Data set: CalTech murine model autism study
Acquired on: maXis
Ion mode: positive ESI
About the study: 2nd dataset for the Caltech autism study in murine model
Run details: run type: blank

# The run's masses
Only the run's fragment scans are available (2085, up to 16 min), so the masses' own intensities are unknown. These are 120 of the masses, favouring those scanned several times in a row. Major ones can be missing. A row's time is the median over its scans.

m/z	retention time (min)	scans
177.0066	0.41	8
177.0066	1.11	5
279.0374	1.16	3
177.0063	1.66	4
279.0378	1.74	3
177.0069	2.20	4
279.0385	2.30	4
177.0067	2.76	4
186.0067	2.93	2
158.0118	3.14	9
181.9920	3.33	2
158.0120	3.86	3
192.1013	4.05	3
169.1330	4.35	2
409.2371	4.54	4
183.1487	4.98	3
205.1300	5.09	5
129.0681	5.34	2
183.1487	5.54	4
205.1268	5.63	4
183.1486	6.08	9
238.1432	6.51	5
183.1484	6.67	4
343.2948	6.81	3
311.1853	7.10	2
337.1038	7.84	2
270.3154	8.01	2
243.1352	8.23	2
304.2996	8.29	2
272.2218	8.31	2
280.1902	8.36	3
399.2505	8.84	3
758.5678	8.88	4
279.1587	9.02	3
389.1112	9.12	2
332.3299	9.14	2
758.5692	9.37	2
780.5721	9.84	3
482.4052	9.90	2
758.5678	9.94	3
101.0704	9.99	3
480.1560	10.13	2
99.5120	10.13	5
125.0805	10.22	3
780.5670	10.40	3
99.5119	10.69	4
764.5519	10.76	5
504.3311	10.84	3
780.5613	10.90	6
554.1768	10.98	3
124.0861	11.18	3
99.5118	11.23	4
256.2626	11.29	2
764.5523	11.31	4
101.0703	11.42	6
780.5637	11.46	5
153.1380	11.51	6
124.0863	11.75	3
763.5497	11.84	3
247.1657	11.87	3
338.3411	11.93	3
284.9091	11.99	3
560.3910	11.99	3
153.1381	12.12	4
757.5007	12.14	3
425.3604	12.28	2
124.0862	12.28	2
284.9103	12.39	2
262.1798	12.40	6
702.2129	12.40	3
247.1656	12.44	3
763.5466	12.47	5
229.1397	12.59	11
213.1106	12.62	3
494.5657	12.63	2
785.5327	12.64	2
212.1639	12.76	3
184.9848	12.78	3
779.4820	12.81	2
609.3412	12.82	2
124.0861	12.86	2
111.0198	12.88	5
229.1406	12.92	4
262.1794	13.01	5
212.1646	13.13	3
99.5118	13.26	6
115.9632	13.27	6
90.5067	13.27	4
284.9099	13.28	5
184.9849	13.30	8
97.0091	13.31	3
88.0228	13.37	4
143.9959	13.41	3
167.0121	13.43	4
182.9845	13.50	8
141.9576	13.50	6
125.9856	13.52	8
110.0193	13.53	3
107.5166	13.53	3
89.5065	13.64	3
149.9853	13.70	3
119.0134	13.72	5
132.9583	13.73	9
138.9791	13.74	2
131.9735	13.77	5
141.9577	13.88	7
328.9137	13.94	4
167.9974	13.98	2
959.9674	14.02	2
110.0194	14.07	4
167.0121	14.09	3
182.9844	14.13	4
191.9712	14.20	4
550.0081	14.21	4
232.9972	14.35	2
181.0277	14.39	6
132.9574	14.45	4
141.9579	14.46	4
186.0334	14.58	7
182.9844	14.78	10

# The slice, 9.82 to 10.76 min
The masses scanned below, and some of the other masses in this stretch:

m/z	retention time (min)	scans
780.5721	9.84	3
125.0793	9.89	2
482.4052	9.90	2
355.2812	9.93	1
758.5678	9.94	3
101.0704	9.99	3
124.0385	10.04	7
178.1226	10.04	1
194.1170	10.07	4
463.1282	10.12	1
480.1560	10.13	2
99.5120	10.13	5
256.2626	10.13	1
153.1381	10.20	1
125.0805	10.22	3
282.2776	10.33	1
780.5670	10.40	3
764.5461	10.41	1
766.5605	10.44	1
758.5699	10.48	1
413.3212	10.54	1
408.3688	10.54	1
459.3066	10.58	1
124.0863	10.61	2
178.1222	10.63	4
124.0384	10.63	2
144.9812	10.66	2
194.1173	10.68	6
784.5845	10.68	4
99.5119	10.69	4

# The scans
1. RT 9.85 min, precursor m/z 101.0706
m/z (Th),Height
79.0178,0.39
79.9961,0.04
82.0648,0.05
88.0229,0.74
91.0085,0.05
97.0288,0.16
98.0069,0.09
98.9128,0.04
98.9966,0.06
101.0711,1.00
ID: Ion C4H9N2O+, likely [M+H]+ of C4H8N2O; structure open. Some main peaks are unassigned, so the spectrum may be mixed.

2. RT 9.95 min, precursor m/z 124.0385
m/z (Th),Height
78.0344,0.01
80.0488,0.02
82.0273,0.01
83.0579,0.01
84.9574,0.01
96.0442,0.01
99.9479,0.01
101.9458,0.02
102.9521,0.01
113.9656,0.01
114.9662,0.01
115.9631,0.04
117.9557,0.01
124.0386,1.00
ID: Ion formula probably C6H6NO2+. This scan alone may not settle the call.

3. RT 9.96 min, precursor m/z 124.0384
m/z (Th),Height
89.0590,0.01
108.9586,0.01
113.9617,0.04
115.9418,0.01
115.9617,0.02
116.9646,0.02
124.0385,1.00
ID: Ion formula probably C6H6NO2+. This scan alone may not settle the call.

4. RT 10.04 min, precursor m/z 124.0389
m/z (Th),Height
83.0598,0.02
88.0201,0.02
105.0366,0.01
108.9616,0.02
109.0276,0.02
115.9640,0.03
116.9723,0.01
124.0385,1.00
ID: Ion formula probably C6H6NO2+.

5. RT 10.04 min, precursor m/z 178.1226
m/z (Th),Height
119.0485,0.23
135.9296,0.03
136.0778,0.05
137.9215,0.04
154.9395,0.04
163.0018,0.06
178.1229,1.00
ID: Composition C11H16NO+; not identified further. Estimated probability 0.94.
Peak assignments:
  119.0485 C8H7O+ loss of C3H9N
  178.1229 precursor

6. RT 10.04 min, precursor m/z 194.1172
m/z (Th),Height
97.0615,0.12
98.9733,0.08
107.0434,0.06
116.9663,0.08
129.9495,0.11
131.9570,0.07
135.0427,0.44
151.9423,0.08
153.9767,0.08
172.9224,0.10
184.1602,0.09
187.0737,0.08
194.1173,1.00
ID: Ion formula probably C11H16NO2+.

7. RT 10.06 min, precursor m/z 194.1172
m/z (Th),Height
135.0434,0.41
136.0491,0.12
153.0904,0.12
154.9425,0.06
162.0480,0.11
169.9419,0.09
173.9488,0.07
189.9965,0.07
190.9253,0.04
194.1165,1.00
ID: Ion formula probably C11H16NO2+. Estimated probability 0.84.
Peak assignments:
  135.0434 C8H7O2+ loss of C3H9N
  153.0904 C9H13O2+ loss of C2H3N
  194.1165 precursor

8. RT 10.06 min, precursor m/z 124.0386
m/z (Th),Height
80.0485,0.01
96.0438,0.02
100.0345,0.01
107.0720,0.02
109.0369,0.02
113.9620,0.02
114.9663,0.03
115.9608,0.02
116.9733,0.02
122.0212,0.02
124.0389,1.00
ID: Composition C6H6NO2+; not identified further. This scan alone may not settle the call.

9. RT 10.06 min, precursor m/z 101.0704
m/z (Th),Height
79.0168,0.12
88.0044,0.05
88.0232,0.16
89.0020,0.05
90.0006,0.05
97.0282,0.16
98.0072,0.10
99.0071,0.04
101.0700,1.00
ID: Ion formula probably C4H9N2O+. This scan alone may not settle the call.

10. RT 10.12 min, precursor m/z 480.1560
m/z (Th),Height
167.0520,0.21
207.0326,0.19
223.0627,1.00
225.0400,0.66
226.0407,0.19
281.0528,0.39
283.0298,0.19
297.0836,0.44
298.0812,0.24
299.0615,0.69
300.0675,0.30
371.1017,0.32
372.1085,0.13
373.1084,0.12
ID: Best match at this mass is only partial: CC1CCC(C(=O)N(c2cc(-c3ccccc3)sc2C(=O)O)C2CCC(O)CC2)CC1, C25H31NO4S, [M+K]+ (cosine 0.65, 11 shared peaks).

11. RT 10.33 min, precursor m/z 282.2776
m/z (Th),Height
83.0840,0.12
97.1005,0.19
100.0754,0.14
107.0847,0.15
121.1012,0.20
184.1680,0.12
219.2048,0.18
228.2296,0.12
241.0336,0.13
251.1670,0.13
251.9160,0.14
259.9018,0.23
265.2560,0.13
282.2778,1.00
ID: Composition C18H36NO+; not identified further. This scan alone may not settle the call.

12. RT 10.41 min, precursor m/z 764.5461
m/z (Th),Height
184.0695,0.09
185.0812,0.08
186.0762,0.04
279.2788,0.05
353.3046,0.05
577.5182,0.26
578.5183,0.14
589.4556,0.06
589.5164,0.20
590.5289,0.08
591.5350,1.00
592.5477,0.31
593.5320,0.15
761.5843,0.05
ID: Ion formula probably C41H80O10P+.

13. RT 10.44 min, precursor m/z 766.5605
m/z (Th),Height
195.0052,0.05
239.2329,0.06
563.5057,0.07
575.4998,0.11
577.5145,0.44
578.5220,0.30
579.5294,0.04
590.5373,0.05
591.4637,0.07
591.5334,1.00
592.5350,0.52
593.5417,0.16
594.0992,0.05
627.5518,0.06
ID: Ion formula probably C40H81NO10P+. Estimated probability 0.74.
Peak assignments:
  195.0052 C5H8O6P+
  575.4998 C37H67O4+
  577.5145 C37H69O4+
  578.5220 C33H73NO4P+ loss of C7H8O6
  591.5334 C38H71O4+
  627.5518 C38H75O6+ loss of C2H6NO4P

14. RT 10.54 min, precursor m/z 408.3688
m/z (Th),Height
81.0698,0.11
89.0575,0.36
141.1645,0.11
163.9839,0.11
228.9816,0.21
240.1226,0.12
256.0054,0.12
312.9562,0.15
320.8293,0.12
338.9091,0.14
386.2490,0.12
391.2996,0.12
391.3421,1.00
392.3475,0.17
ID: Ion formula probably C22H50NO5+. The call may need more than this one scan. Some main peaks are unassigned, so the spectrum may be mixed.

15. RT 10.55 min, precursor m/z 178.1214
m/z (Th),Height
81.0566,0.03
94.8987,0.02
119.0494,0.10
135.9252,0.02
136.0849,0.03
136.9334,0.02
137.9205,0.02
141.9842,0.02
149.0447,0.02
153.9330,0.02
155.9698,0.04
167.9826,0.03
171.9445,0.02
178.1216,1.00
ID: Composition C11H16NO+; not identified further. This scan alone may not settle the call.

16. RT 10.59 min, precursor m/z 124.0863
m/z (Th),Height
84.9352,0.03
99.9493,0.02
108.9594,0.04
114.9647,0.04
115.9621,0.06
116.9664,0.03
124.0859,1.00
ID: Composition C6H10N3+; not identified further. This scan alone may not settle the call.

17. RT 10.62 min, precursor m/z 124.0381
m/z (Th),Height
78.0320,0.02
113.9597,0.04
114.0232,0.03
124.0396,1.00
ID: Ion formula probably C6H6NO2+. This scan alone may not settle the call.

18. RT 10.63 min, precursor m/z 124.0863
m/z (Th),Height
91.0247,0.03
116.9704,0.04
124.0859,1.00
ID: Composition C6H10N3+; not identified further. This scan alone may not settle the call.

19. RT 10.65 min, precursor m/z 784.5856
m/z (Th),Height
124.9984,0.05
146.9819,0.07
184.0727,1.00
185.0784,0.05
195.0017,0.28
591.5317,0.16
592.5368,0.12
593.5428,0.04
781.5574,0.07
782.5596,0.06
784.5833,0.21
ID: Probably PC 36:3, C44H82NO8P, as [M+H]+. Estimated probability 0.81.
Peak assignments:
  124.9984 C2H6O4P+
  184.0727 C5H15NO4P+
  591.5317 C38H71O4+ loss of C6H12NO4P
  592.5368 C34H75NO4P+ loss of C10H8O4
  784.5833 precursor

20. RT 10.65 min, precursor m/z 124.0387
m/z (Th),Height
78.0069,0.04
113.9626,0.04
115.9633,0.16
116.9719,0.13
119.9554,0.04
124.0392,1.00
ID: Ion formula probably C6H6NO2+. This scan alone may not settle the call.

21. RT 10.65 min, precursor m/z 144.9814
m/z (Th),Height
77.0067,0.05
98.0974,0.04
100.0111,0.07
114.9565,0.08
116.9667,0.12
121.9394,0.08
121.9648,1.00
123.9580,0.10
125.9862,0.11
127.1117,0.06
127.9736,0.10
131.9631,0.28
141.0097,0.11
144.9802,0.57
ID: Ion formula probably C2H7ClO3P+. This scan alone may not settle the call. Some main peaks are unassigned, so the spectrum may be mixed.

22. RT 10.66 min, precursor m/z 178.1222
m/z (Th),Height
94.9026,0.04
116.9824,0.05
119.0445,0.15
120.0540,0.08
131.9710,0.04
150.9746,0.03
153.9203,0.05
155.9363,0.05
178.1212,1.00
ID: Composition C11H16NO+; not identified further. This scan alone may not settle the call.

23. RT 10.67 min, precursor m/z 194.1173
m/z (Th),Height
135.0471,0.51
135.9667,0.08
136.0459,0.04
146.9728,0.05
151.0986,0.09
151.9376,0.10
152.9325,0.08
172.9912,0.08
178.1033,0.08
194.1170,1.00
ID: Ion formula probably C11H16NO2+.

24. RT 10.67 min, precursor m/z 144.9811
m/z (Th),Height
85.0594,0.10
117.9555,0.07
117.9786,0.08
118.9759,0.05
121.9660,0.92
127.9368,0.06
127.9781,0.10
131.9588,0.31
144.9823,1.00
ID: Reads as inorganic or metal-containing ion. Estimated probability 0.80.

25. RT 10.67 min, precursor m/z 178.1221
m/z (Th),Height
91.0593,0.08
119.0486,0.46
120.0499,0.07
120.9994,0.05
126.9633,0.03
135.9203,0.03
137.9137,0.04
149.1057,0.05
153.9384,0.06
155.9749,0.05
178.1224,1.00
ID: Ion formula probably C11H16NO+. Estimated probability 0.76.
Peak assignments:
  119.0486 C8H7O+ loss of C3H9N
  178.1224 precursor

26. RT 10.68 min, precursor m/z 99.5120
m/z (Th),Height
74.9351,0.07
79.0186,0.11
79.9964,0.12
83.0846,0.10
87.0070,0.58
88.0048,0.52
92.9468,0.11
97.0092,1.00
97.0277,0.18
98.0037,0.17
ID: No annotation.

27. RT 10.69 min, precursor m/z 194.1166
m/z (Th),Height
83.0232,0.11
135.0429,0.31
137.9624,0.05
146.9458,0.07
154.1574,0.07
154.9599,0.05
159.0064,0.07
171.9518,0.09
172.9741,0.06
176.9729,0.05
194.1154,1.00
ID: Ion formula probably C11H16NO2+. This scan alone may not settle the call.

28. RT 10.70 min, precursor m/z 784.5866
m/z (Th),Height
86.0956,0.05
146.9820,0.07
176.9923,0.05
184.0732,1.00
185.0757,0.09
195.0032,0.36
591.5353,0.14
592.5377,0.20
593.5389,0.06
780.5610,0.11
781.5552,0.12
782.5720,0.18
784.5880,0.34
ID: Probably PC 36:3, C44H82NO8P, as [M+H]+. Estimated probability 0.81.
Peak assignments:
  86.0956 C5H12N+
  184.0732 C5H15NO4P+
  591.5353 C38H71O4+ loss of C6H12NO4P
  592.5377 C34H75NO4P+ loss of C10H8O4
  784.5880 precursor

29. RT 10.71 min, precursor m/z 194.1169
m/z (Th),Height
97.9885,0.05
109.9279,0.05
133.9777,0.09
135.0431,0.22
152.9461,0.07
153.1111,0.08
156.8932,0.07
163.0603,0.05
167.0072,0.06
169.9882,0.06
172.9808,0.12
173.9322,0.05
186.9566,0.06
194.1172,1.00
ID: Ion formula probably C11H16NO2+. This scan alone may not settle the call.

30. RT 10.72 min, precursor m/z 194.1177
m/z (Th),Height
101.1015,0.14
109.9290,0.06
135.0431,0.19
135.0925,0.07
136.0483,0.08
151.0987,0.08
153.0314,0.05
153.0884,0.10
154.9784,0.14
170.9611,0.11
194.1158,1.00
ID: Ion formula probably C11H16NO2+.

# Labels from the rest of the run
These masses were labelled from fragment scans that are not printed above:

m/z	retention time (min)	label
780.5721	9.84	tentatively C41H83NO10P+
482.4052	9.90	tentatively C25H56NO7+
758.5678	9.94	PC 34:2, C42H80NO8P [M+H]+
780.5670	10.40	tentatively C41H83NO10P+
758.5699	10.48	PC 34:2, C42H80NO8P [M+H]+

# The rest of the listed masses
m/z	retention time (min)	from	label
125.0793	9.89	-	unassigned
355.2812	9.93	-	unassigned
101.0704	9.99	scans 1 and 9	probably C4H8N2O [M+H]+ (the spectrum may be mixed)
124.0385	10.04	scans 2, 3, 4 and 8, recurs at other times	tentatively C6H6NO2+ (perhaps background, or a peak's tail)
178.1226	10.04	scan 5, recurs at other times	C11H16NO+ (perhaps background, or a peak's tail)
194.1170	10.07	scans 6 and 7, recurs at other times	tentatively C11H16NO2+ (perhaps background, or a peak's tail)
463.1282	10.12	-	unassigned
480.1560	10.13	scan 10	unassigned
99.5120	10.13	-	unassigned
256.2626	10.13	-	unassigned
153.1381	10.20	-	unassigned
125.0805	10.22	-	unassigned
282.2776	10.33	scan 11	probably C18H36NO+
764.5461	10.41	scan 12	perhaps an isotope peak of C41H80O10P+
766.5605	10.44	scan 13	tentatively C40H81NO10P+
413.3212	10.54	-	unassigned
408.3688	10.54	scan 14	tentatively C22H50NO5+ (the spectrum may be mixed)
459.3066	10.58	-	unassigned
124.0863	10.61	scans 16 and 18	probably C6H10N3+
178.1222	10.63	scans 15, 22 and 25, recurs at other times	probably C11H16NO+ (perhaps background, or a peak's tail)
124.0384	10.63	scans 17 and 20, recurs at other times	tentatively C6H6NO2+ (perhaps background, or a peak's tail)
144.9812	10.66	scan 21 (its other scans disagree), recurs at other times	tentatively C2H7ClO3P+ (the spectrum may be mixed) (perhaps background, or a peak's tail)
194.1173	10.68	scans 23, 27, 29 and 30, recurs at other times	tentatively C11H16NO2+ (perhaps background, or a peak's tail)
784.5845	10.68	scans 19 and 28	likely PC 36:3, C44H82NO8P [M+H]+
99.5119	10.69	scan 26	unassigned